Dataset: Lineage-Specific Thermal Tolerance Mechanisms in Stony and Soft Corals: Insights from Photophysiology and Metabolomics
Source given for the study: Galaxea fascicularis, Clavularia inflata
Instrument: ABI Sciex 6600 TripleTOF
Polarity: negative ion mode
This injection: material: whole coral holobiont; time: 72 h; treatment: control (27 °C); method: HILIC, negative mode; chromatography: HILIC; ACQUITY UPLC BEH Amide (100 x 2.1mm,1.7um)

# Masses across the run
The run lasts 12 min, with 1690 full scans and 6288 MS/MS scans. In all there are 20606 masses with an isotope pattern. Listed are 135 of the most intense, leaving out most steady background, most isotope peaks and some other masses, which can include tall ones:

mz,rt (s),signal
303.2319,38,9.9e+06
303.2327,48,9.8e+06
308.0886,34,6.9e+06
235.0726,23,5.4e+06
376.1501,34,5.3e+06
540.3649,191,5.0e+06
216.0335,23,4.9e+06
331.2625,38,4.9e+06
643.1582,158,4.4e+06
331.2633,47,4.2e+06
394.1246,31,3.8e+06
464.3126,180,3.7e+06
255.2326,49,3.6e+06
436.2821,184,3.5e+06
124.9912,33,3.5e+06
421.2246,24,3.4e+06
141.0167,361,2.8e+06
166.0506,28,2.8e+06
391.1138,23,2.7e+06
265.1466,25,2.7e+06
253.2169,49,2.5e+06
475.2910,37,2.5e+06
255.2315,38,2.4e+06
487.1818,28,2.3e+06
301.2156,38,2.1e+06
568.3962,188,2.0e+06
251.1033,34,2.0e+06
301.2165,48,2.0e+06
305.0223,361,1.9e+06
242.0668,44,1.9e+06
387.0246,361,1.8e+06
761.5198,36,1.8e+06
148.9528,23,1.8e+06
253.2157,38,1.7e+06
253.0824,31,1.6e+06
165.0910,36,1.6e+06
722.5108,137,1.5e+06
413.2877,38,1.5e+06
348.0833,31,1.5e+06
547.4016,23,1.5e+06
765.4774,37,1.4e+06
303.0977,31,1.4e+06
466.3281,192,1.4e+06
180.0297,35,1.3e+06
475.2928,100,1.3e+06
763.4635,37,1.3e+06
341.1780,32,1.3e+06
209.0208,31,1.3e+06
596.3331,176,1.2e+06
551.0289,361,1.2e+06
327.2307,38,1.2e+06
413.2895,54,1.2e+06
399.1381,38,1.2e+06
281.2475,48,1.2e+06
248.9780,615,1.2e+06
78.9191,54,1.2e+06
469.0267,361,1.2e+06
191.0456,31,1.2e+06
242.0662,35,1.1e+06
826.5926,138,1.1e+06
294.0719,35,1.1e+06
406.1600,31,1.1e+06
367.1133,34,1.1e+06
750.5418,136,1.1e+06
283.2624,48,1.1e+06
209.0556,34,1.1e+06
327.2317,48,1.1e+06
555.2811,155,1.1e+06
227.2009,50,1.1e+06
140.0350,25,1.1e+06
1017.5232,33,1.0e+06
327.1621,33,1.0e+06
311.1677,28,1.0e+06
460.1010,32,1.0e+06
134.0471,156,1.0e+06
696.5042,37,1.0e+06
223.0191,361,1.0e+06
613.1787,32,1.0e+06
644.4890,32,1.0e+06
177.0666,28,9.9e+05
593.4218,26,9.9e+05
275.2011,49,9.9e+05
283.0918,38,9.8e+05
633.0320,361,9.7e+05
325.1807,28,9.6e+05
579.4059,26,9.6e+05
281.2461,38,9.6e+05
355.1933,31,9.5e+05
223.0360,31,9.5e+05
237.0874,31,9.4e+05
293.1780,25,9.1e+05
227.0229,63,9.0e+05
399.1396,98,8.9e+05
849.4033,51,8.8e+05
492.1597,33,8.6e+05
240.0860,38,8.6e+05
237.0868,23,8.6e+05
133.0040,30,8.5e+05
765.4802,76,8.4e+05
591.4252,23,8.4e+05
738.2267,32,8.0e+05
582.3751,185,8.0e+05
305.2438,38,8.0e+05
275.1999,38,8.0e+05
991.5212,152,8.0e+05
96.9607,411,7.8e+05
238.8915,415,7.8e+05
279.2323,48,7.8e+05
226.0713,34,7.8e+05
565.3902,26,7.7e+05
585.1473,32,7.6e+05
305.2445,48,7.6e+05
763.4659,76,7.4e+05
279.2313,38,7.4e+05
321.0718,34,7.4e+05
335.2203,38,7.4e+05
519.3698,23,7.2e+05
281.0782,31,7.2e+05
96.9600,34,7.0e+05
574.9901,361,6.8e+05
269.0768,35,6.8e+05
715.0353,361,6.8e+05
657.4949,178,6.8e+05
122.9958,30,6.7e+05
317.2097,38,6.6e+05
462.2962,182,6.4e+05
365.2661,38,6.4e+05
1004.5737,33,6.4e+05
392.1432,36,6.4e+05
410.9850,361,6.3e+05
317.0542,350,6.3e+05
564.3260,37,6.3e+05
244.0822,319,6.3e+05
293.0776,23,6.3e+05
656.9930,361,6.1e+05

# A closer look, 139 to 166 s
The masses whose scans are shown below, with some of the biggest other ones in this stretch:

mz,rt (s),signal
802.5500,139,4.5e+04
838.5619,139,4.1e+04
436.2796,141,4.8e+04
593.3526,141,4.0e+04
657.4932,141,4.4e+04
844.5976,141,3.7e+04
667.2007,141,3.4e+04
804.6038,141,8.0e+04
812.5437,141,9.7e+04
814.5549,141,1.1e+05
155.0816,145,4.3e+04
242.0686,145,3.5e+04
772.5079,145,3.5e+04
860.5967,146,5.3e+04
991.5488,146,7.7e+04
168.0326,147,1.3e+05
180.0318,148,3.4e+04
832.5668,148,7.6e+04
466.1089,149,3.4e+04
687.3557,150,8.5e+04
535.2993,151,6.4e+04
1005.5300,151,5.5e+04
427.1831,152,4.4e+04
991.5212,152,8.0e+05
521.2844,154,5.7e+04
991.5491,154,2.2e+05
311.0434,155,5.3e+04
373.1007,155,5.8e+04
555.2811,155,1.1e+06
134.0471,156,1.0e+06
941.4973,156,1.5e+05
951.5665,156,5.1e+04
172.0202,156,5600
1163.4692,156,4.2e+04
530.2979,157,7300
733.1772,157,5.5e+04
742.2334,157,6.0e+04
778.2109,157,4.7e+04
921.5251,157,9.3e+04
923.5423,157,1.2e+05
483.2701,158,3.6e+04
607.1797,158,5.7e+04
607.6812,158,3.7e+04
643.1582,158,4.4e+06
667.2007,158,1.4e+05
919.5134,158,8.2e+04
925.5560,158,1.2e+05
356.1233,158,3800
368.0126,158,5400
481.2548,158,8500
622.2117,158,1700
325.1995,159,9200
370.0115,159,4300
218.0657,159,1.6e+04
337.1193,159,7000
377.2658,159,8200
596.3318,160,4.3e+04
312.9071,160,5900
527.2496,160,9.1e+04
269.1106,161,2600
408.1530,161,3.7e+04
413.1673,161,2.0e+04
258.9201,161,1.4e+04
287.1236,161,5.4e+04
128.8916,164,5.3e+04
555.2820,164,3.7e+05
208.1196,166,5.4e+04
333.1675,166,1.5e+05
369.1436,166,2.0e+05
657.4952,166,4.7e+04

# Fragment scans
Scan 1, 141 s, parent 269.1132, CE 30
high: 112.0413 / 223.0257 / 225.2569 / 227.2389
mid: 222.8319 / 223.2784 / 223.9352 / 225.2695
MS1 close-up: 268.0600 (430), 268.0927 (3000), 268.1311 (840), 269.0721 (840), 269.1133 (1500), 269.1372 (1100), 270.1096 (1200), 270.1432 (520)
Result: Best ion formula, uncertain: C12H17N2O5-. This ion alone may not settle the call. Some main peaks are unassigned, so the spectrum may be mixed. The spectrum may be mixed.

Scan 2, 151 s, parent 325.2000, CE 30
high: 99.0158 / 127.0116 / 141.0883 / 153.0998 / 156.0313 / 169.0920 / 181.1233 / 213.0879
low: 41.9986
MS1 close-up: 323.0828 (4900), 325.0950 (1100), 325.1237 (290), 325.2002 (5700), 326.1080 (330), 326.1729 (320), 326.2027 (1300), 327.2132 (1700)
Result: Best ion formula, uncertain: C18H29O5-. A better scan would help confirm this. Some main peaks are unassigned, so the spectrum may be mixed.

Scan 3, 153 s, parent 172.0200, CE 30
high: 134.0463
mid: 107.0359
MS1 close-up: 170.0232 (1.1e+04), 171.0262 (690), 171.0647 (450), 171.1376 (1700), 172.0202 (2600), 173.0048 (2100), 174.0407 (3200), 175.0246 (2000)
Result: Best ion formula, uncertain: C5H5ClN5-. What was isolated is the M+2 isotope of that ion.

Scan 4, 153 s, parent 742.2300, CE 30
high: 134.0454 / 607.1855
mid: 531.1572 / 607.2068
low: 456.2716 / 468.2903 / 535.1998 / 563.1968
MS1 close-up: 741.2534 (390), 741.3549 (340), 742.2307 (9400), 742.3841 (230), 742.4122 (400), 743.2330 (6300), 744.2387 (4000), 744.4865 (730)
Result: Ranked ion formulas (unconfirmed): C29H45NO19P-, score 0.52. Top candidate: [M-H]- of C29H46NO19P. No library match.

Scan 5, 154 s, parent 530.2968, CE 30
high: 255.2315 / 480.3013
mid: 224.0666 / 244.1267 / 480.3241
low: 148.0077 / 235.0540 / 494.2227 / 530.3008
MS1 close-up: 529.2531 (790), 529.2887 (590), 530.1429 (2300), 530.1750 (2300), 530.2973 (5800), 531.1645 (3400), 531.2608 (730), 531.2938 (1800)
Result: Ion formula C24H50ClNO7P-; adduct and structure open. Likely class: Glycerophospholipids.
Fragment ions:
- 255.2315 = C16H31O2-
- 530.3008 = precursor

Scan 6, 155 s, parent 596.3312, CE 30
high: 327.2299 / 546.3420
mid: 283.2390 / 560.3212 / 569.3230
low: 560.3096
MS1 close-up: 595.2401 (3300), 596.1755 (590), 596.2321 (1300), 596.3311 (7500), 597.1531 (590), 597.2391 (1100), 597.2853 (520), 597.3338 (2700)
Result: Tentatively LDGCC 22:6, CCC=CCC=CCC=CCC=CCC=CCC=CCCC(=O)OCC(O)COC(OCC[N+](C)(C)C)C(=O)[O-] or a related isomer (C32H51NO7, [M+Cl]-).
Fragment ions:
- 327.2299 = C22H31O2-
- 546.3420 = C31H48NO7- loss of CH3Cl
- 560.3096 = C32H47ClNO5- loss of 2 H2O
- 569.3230 = C31H50ClO7- loss of HCN

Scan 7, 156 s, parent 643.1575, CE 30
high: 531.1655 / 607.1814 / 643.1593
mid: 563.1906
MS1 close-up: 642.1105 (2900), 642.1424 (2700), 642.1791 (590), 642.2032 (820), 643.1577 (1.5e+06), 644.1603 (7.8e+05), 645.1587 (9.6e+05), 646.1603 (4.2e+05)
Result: Losses from the precursor: HCl to 607.1814, HPO3 to 563.1906. No formula scored well. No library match.

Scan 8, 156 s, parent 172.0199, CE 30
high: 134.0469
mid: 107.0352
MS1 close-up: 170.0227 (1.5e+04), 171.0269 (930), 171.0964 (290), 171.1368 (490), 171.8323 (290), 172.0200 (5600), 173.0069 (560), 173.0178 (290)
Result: Best ion formula, uncertain: C5H5ClN5-. What was isolated is the M+2 isotope of that ion.

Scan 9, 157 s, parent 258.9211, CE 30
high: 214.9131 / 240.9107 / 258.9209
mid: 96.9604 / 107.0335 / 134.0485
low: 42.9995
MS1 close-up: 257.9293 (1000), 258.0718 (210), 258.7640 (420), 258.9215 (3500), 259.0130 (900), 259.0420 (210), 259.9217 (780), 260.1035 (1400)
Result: Reads as inorganic or metal-containing ion.

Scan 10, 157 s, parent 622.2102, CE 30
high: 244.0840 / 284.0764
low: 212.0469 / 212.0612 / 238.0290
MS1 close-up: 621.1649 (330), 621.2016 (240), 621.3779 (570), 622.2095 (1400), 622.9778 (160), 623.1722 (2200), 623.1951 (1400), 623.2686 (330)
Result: Ranked ion formulas (unconfirmed): C22H41NO17P-, score 0.30; C29H36NO14-, score 0.12. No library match.

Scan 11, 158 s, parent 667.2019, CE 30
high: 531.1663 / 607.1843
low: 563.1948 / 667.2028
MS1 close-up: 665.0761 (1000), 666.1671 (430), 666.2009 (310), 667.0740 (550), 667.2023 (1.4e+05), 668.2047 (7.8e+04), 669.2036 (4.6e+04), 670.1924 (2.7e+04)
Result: Best ion formula, uncertain: C34H35O14-.
Fragment ions:
- 563.1948 = C31H31O10-
- 607.1843 = C32H31O12- loss of C2H4O2
- 667.2028 = precursor

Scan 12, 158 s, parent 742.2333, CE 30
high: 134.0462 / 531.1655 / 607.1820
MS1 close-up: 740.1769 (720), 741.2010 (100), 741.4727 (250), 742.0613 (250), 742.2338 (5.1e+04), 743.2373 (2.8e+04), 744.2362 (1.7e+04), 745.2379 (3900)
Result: Ranked ion formulas (unconfirmed): C36H40NO16-, score 0.29. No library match.

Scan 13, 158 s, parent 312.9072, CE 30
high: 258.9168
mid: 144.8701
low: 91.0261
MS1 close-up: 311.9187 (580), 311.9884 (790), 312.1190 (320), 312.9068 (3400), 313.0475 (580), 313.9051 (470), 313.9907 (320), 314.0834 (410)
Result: Reads as inorganic or metal-containing ion. A better scan would help confirm this.

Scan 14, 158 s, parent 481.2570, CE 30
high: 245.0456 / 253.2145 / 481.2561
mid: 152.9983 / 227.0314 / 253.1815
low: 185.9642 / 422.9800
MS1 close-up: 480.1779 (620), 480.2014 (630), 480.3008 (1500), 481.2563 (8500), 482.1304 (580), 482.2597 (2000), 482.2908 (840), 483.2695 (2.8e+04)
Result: Ion formula C22H42O9P-; adduct and structure open. Likely class: Glycerophospholipids.
Fragment ions:
- 227.0314 = C6H12O7P-
- 253.1815 = C15H25O3-
- 253.2145 = C16H29O2-
- 481.2561 = precursor

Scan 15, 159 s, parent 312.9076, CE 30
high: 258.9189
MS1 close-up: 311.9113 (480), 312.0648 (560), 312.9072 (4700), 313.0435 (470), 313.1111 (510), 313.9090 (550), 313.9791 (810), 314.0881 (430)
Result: Reads as inorganic or metal-containing ion. A better scan would help confirm this.

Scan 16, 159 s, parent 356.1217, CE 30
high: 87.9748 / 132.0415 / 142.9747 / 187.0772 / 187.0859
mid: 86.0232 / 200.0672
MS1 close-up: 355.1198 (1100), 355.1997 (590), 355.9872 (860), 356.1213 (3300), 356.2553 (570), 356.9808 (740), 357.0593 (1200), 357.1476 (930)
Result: Fragments with one fitting formula: 86.0232 C3H4NO2-. Ranked ion formulas (unconfirmed): C16H20F2N3O2S-, score 0.27. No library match.

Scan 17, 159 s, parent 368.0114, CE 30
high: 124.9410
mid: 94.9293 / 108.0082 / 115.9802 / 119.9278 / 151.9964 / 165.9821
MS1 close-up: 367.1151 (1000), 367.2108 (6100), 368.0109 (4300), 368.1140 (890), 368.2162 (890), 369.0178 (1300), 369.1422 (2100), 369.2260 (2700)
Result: Reads as inorganic or metal-containing ion. A better scan would help confirm this.

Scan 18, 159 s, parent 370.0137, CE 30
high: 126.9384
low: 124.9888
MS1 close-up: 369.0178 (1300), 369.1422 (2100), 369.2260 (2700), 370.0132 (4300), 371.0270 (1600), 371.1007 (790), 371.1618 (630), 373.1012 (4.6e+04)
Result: Reads as inorganic or metal-containing ion. A better scan would help confirm this.

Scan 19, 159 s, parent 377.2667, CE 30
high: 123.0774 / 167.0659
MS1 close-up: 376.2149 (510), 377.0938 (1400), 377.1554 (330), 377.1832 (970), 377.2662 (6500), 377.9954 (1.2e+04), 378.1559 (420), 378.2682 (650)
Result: Ion formula C23H37O4-; adduct and structure open. A better scan would help confirm this. Some main peaks are unassigned, so the spectrum may be mixed.

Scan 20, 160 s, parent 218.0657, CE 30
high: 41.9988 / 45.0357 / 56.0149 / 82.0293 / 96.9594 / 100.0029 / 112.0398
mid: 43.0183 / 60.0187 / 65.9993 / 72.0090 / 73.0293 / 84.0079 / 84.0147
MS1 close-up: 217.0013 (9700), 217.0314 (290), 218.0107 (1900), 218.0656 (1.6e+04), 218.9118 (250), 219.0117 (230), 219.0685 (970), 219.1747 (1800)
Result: C8H12NO6-; most likely C8H13NO6 as [M-H]-. No structure assigned. Likely class: Carboxylic acids and derivatives.
Fragment ions:
- 41.9988 = CNO-
- 43.0183 = C2H3O-
- 45.0357 = C2H5O-
- 56.0149 = C2H2NO-
- 65.9993 = C3NO-
- 72.0090 = C2H2NO2-
- 73.0293 = C3H5O2-
- 82.0293 = C4H4NO-
- 84.0079 = C3H2NO2-
- 100.0029 = C3H2NO3-
- 112.0398 = C5H6NO2-
Possible structures for C8H13NO6 [M-H]- (probability):
- CCOC(=O)C(=O)NC(C(=O)O)C(C)O (in silico), p=0.19
- none of these, p=0.81

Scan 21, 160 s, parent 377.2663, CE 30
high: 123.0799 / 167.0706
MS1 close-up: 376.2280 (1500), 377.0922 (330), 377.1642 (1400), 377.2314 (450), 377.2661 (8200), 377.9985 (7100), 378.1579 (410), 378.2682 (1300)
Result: Best ion formula, uncertain: C23H37O4-. A better scan would help confirm this.
Fragment ions:
- 123.0799 = C8H11O-
- 167.0706 = C9H11O3-

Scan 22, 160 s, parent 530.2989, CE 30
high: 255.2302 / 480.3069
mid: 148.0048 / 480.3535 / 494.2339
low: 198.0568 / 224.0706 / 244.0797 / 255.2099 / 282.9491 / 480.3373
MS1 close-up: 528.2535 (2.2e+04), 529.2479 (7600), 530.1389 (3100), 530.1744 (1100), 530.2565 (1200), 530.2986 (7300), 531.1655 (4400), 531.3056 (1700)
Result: Probably LPC 16:0, C24H50NO7P, as [M+Cl]-.
Fragment ions:
- 255.2099 = C19H27-
- 255.2302 = C16H31O2-

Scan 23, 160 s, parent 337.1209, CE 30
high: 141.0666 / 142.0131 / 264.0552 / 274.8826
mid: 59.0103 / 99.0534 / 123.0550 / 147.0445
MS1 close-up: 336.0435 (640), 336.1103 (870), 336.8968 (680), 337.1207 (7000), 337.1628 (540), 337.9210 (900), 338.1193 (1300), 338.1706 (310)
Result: C16H21N2O4S-; most likely C16H22N2O4S as [M-H]-. No structure assigned. A better scan would help confirm this.
Fragment ions:
- 123.0550 = C6H7N2O-
- 141.0666 = C6H9N2O2-
- 142.0131 = C5H4NO4-
- 147.0445 = C9H7O2-
Possible structures for C16H22N2O4S [M-H]- (probability):
- N-acetyl-methionyl-phenylalanine, CSCCC(NC(C)=O)C(=O)NC(Cc1ccccc1)C(=O)O, p=0.33
- CSCCCC(NC=O)C(=O)NC(Cc1ccccc1)C(=O)O (in silico), p=0.04
- none of these, p=0.63

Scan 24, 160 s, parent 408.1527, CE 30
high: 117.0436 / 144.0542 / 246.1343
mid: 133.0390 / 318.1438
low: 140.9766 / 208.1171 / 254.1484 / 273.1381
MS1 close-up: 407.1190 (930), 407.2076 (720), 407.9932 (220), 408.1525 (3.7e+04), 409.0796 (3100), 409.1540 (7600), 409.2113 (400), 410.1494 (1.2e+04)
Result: Ranked ion formulas (unconfirmed): C20H21F3N3O3-, score 0.26. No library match.

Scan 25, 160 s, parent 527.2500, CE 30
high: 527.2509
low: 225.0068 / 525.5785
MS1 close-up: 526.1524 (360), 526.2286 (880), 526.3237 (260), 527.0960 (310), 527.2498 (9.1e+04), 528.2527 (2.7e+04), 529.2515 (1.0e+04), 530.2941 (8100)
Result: A weak lead: SQMG 14:0, C23H44O11S, [M-H]-. A better scan would help confirm this.
Fragment ions:
- 225.0068 = C6H9O7S-
- 527.2509 = precursor

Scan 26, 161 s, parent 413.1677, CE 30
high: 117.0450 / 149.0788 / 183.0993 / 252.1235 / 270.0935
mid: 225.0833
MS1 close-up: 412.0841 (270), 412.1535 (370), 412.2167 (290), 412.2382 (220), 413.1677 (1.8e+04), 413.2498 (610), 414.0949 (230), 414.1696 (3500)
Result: Ranked ion formulas (unconfirmed): C17H25N4O8-, score 0.22. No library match.

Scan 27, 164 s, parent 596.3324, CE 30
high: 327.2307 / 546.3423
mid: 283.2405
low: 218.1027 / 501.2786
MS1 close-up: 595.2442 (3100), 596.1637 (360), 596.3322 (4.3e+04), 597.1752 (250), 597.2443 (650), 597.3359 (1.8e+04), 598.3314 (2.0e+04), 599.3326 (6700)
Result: Tentatively LDGCC 22:6, CCC=CCC=CCC=CCC=CCC=CCC=CCCC(=O)OCC(O)COC(OCC[N+](C)(C)C)C(=O)[O-] or a related isomer (C32H51NO7, [M+Cl]-).
Fragment ions:
- 218.1027 = C9H16NO5-
- 283.2405 = C21H31-
- 327.2307 = C22H31O2-
- 501.2786 = C30H42ClO4-
- 546.3423 = C31H48NO7- loss of CH3Cl

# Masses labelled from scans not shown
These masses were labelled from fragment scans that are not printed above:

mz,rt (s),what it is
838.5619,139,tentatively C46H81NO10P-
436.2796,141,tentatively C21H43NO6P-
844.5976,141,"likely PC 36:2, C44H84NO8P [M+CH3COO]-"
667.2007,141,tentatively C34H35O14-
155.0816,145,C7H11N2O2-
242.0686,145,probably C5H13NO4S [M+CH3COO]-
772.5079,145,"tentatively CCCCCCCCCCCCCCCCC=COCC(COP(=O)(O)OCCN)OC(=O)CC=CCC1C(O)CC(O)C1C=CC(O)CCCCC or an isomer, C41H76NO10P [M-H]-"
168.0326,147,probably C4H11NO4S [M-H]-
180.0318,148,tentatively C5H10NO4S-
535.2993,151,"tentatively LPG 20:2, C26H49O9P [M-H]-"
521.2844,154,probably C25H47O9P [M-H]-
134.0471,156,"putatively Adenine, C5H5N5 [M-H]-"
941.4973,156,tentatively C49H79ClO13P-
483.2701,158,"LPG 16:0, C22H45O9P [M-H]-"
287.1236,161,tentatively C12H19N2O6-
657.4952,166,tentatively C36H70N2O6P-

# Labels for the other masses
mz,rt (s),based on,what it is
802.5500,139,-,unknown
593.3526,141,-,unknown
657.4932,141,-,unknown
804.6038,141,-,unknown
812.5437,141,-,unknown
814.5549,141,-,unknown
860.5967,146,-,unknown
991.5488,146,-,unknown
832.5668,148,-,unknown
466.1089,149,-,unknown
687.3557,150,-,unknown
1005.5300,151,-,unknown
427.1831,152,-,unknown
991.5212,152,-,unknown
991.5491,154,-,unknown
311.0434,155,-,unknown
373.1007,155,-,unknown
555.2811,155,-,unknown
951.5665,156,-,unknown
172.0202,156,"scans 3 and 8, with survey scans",probably an isotope peak of 170.0230
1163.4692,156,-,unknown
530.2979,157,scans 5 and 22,"likely LPC 16:0, C24H50NO7P [M+Cl]-"
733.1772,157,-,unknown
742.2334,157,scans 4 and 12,unknown
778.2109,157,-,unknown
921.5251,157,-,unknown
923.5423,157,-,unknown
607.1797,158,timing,probably [M-H]- of the molecule that gives 667.2007 (tentatively C32H32O12)
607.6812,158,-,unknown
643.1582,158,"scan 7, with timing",probably [M+Cl]- of the molecule that gives 667.2007 (tentatively C32H32O12)
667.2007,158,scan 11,"tentatively C34H35O14-, which with 607.1797 and 643.1582 fits [M+CH3COO]- of C32H32O12"
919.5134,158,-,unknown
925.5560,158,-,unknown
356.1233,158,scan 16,unknown
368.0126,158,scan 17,probably an inorganic or metal-containing ion
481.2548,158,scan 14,C22H42O9P-
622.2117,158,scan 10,unknown
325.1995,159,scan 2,tentatively C18H29O5- (the spectrum may be mixed)
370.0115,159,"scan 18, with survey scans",probably an isotope peak of 368.0126
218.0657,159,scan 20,probably C8H13NO6 [M-H]-
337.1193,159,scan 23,probably C16H22N2O4S [M-H]-
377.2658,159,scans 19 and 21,probably C23H37O4- (the spectrum may be mixed)
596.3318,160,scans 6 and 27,"tentatively LDGCC 22:6 or an isomer, C32H51NO7 [M+Cl]-"
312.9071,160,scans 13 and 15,probably an inorganic or metal-containing ion
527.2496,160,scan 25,"tentatively SQMG 14:0, C23H44O11S [M-H]-"
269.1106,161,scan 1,tentatively C12H17N2O5- (the spectrum may be mixed)
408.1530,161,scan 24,unknown
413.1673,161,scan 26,unknown
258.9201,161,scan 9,probably an inorganic or metal-containing ion
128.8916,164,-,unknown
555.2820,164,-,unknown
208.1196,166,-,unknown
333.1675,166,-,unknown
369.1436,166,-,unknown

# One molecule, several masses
- At 158 s, 3 masses probably come from one molecule, C32H32O12: 667.2007 [M+CH3COO]-, 607.1797 [M-H]- and 643.1582 [M+Cl]-.